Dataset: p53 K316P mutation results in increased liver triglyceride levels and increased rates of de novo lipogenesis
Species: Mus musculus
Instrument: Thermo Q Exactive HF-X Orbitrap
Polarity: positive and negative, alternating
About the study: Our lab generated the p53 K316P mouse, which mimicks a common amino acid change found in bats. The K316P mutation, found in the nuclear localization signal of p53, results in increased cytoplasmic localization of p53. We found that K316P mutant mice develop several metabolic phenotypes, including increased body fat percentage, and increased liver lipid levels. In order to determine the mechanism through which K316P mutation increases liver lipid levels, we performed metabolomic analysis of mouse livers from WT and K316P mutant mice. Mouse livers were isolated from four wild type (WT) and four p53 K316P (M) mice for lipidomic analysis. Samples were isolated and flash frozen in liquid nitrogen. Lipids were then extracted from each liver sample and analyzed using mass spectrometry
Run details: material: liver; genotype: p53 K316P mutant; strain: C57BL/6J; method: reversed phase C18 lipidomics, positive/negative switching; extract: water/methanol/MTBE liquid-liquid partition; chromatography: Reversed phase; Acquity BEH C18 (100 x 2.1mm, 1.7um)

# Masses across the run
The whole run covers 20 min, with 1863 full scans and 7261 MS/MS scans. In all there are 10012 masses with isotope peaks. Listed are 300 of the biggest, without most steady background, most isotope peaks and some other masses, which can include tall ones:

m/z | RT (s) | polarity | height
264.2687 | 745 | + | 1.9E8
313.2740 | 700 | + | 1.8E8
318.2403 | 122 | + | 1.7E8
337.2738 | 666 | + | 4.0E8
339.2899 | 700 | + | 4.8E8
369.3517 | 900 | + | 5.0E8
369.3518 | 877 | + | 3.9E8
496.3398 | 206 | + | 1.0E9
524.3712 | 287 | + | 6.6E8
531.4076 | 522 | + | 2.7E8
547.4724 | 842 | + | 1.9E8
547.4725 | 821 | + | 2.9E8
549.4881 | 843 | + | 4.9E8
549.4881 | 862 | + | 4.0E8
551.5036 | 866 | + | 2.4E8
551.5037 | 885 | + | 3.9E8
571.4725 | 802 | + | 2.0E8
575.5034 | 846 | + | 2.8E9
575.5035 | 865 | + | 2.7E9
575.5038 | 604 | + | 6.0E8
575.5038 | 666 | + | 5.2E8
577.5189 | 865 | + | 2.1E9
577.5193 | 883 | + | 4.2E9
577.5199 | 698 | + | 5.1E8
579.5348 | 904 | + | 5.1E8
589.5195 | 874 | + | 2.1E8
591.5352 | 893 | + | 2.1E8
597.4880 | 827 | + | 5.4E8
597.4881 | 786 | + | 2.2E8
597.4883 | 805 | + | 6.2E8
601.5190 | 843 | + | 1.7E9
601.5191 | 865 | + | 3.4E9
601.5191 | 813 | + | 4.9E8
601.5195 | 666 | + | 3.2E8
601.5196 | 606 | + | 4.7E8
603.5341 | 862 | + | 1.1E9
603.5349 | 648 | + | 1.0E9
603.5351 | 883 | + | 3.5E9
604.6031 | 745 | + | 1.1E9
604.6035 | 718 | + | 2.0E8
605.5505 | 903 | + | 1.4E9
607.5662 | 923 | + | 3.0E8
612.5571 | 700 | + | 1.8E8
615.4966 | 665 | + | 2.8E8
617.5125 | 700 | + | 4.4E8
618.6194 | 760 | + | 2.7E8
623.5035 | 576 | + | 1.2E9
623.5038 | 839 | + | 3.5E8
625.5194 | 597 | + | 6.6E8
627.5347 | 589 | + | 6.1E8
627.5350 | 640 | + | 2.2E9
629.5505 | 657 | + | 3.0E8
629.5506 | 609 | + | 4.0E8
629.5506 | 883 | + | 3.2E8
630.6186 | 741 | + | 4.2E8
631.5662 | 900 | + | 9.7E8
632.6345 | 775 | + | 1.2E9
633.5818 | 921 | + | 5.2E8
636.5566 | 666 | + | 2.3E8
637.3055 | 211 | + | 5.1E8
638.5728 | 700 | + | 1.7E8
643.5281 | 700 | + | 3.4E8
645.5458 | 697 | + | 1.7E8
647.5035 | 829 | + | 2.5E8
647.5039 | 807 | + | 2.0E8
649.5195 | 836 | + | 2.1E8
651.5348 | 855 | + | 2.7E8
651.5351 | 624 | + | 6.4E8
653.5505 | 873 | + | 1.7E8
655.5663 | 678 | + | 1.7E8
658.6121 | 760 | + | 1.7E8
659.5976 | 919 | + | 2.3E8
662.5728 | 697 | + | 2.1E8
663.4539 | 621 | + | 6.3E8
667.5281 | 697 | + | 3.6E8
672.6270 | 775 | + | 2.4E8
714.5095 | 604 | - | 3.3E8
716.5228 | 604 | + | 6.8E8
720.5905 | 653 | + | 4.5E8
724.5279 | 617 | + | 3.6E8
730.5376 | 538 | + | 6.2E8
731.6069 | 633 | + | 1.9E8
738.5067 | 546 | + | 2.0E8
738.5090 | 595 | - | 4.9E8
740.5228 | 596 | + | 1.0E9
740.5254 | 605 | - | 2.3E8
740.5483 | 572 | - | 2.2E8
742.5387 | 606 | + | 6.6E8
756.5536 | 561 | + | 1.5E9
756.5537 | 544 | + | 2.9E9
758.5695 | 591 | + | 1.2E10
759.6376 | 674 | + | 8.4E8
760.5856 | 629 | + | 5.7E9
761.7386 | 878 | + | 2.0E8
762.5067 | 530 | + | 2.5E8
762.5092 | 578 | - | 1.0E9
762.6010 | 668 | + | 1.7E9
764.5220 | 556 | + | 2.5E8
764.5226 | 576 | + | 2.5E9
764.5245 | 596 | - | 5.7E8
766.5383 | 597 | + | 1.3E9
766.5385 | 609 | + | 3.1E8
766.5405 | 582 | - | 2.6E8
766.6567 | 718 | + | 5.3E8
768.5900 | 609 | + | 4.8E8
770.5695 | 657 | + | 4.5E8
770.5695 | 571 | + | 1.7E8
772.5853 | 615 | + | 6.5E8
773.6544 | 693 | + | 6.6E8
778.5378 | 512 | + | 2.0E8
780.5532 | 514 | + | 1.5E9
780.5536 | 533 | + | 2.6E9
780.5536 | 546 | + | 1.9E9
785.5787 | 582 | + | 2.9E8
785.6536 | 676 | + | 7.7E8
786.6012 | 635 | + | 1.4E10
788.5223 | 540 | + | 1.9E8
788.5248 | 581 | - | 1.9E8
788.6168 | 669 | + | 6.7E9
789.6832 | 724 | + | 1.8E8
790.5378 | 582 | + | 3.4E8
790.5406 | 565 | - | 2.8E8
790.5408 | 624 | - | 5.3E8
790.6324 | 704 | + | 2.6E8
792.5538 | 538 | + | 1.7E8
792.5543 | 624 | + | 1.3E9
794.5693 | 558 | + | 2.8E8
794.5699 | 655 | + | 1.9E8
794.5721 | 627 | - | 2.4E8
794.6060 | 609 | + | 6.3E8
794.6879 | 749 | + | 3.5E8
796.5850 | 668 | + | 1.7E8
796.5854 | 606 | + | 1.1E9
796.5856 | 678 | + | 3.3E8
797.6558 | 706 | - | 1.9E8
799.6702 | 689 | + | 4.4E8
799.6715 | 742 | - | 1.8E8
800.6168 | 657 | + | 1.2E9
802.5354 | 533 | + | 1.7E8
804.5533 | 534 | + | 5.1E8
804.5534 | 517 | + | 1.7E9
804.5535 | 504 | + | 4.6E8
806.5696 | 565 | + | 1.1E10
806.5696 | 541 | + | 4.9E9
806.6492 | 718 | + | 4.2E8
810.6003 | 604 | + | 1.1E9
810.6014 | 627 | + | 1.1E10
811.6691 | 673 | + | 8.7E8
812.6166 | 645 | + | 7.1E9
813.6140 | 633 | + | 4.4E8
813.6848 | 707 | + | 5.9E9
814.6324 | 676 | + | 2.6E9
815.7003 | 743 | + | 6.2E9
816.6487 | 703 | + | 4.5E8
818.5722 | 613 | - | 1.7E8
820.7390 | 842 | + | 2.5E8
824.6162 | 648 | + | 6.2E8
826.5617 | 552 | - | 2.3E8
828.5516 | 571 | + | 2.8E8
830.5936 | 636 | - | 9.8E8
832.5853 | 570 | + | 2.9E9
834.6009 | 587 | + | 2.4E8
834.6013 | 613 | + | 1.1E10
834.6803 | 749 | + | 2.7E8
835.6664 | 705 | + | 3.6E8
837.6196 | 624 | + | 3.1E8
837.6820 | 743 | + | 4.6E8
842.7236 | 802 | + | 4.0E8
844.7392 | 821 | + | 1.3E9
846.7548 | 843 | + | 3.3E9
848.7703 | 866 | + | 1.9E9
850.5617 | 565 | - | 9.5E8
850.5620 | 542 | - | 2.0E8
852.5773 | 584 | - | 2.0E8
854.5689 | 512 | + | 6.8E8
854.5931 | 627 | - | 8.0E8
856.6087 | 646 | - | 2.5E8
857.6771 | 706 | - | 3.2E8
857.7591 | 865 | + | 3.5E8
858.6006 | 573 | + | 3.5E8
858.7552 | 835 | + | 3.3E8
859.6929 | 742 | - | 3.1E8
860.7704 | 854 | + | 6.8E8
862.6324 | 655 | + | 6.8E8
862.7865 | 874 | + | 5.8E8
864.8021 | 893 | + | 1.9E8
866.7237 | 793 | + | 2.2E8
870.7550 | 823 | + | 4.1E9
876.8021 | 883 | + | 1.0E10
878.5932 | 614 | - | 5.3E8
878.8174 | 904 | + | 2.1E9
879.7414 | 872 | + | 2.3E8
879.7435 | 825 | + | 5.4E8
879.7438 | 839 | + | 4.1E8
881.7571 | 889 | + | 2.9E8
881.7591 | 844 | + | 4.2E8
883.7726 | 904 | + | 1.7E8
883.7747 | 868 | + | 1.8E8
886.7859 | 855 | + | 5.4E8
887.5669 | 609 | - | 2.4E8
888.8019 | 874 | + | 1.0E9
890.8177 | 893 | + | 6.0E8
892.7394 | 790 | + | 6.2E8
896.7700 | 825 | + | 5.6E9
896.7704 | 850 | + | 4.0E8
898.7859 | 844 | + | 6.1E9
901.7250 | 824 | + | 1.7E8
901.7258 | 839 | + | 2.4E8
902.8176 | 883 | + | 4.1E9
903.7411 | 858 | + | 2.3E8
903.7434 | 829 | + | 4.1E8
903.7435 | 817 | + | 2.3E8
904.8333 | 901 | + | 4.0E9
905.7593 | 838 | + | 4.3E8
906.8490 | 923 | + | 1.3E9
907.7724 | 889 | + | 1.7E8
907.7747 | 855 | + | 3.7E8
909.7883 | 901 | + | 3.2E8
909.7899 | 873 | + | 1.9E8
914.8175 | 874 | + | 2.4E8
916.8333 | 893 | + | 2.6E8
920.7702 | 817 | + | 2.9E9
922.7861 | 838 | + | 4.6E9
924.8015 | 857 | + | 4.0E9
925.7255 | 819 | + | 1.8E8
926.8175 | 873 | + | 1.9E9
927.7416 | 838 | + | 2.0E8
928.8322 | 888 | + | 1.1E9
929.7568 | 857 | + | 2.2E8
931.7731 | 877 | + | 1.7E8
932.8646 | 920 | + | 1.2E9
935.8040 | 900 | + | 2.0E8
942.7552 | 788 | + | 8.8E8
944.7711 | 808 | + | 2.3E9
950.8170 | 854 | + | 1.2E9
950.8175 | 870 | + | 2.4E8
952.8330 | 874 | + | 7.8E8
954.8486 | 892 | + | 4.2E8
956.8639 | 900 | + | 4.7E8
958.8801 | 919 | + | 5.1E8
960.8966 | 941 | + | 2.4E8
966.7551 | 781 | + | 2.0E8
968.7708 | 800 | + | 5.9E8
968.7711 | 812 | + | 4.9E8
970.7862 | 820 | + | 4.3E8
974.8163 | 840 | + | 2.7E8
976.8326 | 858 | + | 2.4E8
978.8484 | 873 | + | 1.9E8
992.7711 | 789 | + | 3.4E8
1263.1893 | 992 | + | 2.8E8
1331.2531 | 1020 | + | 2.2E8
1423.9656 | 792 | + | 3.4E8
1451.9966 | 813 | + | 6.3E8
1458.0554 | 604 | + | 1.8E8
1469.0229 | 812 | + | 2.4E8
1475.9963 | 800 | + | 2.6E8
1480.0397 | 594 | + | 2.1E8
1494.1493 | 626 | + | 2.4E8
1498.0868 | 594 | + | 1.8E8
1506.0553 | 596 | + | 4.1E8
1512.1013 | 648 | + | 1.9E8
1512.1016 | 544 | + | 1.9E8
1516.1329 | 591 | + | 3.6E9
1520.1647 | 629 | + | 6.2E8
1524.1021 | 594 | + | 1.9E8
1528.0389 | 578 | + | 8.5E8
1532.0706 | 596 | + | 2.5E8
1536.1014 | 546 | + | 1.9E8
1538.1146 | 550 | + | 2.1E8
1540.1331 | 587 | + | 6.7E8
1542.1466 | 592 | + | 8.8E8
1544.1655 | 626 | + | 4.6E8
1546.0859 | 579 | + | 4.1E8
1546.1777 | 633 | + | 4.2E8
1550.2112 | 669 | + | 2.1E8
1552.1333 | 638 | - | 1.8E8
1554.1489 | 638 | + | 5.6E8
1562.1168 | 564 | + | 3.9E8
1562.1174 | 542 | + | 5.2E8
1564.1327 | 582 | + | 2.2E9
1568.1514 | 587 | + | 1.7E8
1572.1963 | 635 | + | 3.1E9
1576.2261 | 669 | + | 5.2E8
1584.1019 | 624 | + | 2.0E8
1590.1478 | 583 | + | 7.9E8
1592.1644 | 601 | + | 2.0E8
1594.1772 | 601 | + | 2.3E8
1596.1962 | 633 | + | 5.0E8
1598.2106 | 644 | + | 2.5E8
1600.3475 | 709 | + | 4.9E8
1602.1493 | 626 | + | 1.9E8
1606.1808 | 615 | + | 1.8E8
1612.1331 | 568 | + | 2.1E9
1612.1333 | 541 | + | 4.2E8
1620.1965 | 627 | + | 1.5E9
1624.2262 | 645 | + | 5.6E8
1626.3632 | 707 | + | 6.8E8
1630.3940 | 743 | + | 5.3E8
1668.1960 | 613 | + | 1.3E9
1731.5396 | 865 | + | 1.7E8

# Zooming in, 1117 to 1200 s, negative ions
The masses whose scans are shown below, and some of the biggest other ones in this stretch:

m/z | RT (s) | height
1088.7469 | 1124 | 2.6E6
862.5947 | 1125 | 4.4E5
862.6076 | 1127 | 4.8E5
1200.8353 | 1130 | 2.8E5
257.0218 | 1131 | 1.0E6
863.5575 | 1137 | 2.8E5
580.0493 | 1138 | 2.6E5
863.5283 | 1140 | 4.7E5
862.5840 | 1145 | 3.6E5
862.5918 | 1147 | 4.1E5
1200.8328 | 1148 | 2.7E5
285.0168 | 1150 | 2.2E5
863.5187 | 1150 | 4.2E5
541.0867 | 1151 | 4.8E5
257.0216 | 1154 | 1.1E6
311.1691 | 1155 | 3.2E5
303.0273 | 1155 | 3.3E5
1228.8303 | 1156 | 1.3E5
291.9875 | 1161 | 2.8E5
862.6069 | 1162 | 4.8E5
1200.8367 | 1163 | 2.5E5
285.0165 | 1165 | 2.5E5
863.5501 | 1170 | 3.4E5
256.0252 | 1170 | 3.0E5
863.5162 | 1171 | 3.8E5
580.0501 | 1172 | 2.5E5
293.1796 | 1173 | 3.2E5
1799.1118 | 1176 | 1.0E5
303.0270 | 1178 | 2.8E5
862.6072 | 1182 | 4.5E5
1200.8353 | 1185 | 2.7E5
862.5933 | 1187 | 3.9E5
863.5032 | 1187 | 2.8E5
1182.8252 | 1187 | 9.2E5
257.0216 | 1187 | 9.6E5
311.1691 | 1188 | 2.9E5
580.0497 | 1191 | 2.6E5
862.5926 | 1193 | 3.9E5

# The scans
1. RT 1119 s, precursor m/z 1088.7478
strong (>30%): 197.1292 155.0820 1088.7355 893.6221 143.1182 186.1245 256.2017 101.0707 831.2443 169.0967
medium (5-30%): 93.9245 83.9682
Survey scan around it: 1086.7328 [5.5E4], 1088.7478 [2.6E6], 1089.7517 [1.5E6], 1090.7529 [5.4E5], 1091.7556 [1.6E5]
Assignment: Tentative composition C55H98N11O11-. A better scan would help confirm this.
Chance of each structure for C55H99N11O11 [M-H]-: CCC1NC(=O)CN(C)C(=O)C(C(C)C)N(C)C(=O)C(CC(C)C)N(C)C(=O)C(CC(C)C)N(C)C(=O)C(C)NC(=O)C(C)NC(=O)C(CC(C)C)N(C)C(=O)C(C(C)C)NC(=O)C(CC(C)C)N(C)C(=O)CN(C)C1=O (10%); something else (90%)
Fragment ions: 155.0820 C5H9N5O-•; 186.1245 C8H16N3O2-; 197.1292 C8H15N5O-•; 256.2017 C9H22N9-

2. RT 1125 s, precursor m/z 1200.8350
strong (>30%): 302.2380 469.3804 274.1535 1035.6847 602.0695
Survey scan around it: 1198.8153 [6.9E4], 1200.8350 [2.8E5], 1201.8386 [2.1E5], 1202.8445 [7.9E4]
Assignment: [M-H]- of C62H111N11O12; a weak lead is CC=CCC(C)C(O)C1C(=O)NC(CC)C(=O)N(C)CC(=O)N(C)C(C(C)CC)C(=O)NC(C(C)C)C(=O)N(C)C(CC(C)C)C(=O)NC(C)C(=O)NC(C)C(=O)N(C)C(CC(C)C)C(=O)N(C)C(CC(C)C)C(=O)N(C)C(C(C)C)C(=O)N1C or something close to it. Class: Peptidomimetics.
Fragment ions: 302.2380 C19H30N2O-•; 1035.6847 C51H91N10O12-

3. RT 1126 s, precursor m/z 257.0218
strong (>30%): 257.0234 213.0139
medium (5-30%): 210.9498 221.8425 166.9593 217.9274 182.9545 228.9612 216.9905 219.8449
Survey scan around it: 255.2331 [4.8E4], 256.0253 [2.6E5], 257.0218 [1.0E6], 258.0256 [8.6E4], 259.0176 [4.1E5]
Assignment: Reads as nickel adduct ion (NiC6H16N2O3Cl-).

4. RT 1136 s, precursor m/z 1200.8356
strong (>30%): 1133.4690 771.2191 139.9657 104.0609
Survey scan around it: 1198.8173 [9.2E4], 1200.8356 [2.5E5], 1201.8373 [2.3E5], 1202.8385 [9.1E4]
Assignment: Tentative composition C62H110N11O12-. Some main peaks are unassigned, so the spectrum may be mixed.

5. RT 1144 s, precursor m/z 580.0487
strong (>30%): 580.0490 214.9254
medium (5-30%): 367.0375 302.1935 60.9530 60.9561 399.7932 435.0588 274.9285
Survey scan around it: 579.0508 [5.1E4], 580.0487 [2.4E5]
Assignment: Reads as inorganic or metal-containing ion. A better scan would help confirm this.

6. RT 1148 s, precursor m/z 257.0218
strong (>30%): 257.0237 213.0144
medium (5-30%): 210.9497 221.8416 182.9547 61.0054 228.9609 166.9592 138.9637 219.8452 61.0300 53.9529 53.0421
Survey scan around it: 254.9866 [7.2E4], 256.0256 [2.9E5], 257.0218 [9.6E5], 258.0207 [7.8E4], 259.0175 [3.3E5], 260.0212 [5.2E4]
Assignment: Reads as nickel adduct ion (NiC6H16N2O3Cl-).

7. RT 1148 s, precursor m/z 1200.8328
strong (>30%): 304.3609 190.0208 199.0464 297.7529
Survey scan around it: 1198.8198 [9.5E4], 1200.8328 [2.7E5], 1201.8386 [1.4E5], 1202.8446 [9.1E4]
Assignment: Tentative composition C62H110N11O12-.
Fragment ions: 199.0464 C5H11O8-

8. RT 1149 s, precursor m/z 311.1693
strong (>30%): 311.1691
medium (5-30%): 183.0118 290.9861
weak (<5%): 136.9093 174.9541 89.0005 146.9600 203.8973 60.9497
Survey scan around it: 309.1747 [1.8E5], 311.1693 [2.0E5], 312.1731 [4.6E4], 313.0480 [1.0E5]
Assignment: Tentative composition C17H27O3S-. A better scan would help confirm this.

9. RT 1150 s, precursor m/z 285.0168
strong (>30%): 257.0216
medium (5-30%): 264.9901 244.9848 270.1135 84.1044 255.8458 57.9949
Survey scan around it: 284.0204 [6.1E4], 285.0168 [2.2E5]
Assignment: Candidate ion formulas, none certain: C14H9N2OS2-, score 0.08. Precursor loses CO to 257.0216.

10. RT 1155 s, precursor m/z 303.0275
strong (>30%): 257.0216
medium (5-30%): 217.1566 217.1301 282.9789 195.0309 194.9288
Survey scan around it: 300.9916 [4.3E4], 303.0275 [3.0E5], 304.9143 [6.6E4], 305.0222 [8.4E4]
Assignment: Reads as inorganic or metal-containing ion. A better scan would help confirm this.

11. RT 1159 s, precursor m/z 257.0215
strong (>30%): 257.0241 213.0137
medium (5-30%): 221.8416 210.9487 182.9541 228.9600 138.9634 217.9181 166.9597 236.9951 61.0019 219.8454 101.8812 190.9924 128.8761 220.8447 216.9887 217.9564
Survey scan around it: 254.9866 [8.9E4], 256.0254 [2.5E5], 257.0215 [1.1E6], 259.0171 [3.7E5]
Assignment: Reads as nickel adduct ion (NiC6H16N2O3Cl-).

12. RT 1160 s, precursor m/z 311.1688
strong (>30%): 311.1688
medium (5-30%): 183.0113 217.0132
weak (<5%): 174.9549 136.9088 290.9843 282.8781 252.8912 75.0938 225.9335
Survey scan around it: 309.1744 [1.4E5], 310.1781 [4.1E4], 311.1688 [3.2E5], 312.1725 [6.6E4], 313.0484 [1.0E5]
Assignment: The ion is C17H27O3S-. A better scan would help confirm this.

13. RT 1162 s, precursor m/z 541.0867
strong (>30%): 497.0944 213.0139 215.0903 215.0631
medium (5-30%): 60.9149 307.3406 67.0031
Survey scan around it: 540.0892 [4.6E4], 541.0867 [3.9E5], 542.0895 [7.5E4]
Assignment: Candidate ion formulas, none certain: C30H16F3N2O3S-, score 0.21.

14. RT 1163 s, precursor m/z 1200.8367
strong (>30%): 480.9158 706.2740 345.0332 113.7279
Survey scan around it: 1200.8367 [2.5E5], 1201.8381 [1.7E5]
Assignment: Tentative composition C62H110N11O12-. A better scan would help confirm this.

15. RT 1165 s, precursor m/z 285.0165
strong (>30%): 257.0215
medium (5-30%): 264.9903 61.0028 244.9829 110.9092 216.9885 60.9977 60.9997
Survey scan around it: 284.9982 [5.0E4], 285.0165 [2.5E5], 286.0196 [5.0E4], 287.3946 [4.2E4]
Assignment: Candidate ion formulas, none certain: C14H9N2OS2-, score 0.10. Precursor loses CO to 257.0215.

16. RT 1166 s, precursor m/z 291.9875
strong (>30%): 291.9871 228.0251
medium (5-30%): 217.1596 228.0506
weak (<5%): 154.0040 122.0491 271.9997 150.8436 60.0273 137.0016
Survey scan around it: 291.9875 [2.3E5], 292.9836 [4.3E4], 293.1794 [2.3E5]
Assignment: Tentative composition C8H4F6NO2S-.

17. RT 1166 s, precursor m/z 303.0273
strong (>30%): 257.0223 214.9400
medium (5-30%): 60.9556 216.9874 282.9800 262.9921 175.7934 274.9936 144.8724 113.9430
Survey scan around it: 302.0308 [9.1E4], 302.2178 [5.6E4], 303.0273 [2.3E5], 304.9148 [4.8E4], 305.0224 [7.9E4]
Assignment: Reads as inorganic or metal-containing ion.

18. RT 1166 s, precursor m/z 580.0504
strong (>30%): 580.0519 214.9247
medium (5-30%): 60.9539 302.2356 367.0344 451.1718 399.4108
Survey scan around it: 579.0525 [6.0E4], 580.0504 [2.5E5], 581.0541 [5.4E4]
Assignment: Reads as inorganic or metal-containing ion.

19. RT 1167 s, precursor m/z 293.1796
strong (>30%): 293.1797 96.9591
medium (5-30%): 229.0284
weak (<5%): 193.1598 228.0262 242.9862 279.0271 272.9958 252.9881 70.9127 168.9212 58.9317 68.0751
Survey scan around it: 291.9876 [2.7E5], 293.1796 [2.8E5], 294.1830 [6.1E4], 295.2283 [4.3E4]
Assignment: C14H29O4S-; most likely C14H30O4S as [M-H]-. No structure assigned.

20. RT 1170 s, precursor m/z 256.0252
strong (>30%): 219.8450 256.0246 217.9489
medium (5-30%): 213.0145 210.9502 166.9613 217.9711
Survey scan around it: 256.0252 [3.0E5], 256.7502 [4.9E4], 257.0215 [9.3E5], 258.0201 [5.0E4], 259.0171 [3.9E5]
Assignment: Reads as inorganic or metal-containing ion.

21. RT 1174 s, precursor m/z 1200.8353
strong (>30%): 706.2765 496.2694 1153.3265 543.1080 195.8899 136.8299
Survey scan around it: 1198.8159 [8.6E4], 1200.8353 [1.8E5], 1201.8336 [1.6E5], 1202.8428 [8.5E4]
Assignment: Tentative composition C62H110N11O12-. Some main peaks are unassigned, so the spectrum may be mixed.

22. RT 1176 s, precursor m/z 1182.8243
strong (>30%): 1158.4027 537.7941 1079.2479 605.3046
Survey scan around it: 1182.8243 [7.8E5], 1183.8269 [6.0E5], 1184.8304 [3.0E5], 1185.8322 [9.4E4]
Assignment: Tentative composition C62H108N11O11-. Another ion of the same compound would help confirm this. Some main peaks are unassigned, so the spectrum may be mixed.

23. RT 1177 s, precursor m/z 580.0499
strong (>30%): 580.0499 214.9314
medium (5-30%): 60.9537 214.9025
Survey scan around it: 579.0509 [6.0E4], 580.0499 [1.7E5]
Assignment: Reads as inorganic or metal-containing ion.

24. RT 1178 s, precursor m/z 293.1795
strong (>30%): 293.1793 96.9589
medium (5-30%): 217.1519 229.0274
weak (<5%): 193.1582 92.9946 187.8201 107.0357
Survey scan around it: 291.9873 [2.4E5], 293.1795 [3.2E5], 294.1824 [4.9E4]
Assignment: C14H29O4S-; most likely C14H30O4S as [M-H]-. No structure assigned.

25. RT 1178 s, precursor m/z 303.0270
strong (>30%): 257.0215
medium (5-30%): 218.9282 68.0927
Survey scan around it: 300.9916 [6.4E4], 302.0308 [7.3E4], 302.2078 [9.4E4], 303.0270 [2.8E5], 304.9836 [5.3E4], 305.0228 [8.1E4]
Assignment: Reads as inorganic or metal-containing ion. A better scan would help confirm this.

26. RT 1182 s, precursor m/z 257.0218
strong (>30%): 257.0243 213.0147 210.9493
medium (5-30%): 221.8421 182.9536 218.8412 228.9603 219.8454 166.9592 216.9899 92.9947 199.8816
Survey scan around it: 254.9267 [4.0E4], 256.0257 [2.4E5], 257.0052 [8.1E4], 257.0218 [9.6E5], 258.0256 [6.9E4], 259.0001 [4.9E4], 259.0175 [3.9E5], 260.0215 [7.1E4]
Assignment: Reads as nickel adduct ion (NiC6H16N2O3Cl-).

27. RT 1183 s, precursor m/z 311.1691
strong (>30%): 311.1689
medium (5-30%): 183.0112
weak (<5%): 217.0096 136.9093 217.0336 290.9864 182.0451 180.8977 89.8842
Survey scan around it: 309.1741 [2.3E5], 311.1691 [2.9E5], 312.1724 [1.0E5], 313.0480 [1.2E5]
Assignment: C17H27O3S-; most likely C17H28O3S as [M-H]-. No structure assigned.

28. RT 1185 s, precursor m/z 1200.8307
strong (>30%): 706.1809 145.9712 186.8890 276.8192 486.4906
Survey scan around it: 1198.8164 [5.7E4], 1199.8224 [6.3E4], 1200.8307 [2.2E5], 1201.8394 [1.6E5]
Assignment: Tentative composition C62H110N11O12-. A better scan would help confirm this. Some main peaks are unassigned, so the spectrum may be mixed.

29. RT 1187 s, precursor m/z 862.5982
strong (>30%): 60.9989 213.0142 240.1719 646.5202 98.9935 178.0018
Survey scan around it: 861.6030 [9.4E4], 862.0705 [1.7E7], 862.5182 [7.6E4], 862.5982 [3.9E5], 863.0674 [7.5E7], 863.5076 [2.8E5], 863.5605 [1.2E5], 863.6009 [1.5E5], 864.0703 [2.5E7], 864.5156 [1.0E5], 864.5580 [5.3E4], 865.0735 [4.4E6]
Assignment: Tentative composition C49H85NO9P-. The spectrum may be mixed.

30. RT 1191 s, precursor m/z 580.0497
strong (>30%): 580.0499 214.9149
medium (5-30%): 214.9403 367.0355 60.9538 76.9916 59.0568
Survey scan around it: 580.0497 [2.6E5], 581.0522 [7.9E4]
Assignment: Reads as inorganic or metal-containing ion.

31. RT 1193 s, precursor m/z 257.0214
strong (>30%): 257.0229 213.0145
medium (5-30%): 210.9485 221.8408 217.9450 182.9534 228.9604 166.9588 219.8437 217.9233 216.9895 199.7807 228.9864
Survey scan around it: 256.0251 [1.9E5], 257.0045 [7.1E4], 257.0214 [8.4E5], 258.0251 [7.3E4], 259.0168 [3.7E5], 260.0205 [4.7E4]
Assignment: Reads as nickel adduct ion (NiC6H16N2O3Cl-).

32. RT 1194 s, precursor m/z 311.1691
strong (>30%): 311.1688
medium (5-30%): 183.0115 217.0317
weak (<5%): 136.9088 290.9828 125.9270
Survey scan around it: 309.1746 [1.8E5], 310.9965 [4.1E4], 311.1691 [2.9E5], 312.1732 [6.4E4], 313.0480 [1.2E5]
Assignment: C17H27O3S-; most likely C17H28O3S as [M-H]-. No structure assigned.

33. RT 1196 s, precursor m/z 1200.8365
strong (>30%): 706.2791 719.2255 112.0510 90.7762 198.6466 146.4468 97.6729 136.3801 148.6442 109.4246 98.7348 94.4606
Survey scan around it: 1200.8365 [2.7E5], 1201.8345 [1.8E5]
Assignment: Tentative composition C62H110N11O12-. A better scan would help confirm this. Some main peaks are unassigned, so the spectrum may be mixed.

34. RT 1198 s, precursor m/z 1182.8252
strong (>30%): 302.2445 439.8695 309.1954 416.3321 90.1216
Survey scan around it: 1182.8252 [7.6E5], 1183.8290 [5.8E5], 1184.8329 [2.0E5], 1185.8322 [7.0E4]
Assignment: Tentative composition C62H108N11O11-. Another ion of the same compound would help confirm this.
Fragment ions: 416.3321 C30H42N-

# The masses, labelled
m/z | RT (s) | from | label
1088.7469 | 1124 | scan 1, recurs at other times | tentatively C55H98N11O11- (perhaps background, or a peak's tail)
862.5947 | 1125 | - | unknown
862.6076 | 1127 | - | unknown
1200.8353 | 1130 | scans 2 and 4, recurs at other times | tentatively CC=CCC(C)C(O)C1C(=O)NC(CC)C(=O)N(C)CC(=O)N(C)C(C(C)CC)C(=O)NC(C(C)C)C(=O)N(C)C(CC(C)C)C(=O)NC(C)C(=O)NC(C)C(=O)N(C)C(CC(C)C)C(=O)N(C)C(CC(C)C)C(=O)N(C)C(C(C)C)C(=O)N1C or an isomer, C62H111N11O12 [M-H]- (perhaps background, or a peak's tail)
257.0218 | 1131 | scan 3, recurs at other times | probably a nickel adduct ion (perhaps background, or a peak's tail)
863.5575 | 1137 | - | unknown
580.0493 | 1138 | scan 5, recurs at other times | probably an inorganic or metal-containing ion (perhaps background, or a peak's tail)
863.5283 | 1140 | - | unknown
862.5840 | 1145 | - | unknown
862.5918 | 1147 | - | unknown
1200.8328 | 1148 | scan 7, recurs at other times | tentatively C62H110N11O12- (perhaps background, or a peak's tail)
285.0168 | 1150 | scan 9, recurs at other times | unknown (perhaps background, or a peak's tail)
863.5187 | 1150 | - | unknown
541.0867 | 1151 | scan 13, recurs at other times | unknown (perhaps background, or a peak's tail)
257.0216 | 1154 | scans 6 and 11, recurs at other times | probably a nickel adduct ion (perhaps background, or a peak's tail)
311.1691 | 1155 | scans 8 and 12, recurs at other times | tentatively C17H27O3S- (perhaps background, or a peak's tail)
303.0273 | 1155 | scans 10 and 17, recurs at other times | probably an inorganic or metal-containing ion (perhaps background, or a peak's tail)
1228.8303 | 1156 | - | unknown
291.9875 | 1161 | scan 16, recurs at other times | tentatively C8H4F6NO2S- (perhaps background, or a peak's tail)
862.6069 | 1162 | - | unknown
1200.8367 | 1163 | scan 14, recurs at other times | tentatively C62H110N11O12- (perhaps background, or a peak's tail)
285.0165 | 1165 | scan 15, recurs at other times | unknown (perhaps background, or a peak's tail)
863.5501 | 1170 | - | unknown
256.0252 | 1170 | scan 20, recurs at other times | probably an inorganic or metal-containing ion (perhaps background, or a peak's tail)
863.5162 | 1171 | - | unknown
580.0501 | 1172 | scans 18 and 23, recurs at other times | probably an inorganic or metal-containing ion (perhaps background, or a peak's tail)
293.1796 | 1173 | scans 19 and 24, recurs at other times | probably C14H30O4S [M-H]- (perhaps background, or a peak's tail)
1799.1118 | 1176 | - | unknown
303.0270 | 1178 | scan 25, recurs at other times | probably an inorganic or metal-containing ion (perhaps background, or a peak's tail)
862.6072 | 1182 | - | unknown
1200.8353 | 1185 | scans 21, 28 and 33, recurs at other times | tentatively C62H110N11O12- (the spectrum may be mixed) (perhaps background, or a peak's tail)
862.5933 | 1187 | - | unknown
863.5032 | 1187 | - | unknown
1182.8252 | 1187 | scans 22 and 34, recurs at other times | tentatively C62H108N11O11- (the spectrum may be mixed) (perhaps background, or a peak's tail)
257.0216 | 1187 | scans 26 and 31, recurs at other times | probably a nickel adduct ion (perhaps background, or a peak's tail)
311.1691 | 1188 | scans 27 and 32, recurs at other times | probably C17H28O3S [M-H]- (perhaps background, or a peak's tail)
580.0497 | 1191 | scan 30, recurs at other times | probably an inorganic or metal-containing ion (perhaps background, or a peak's tail)
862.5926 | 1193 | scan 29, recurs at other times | tentatively C49H85NO9P- (the spectrum may be mixed) (perhaps background, or a peak's tail)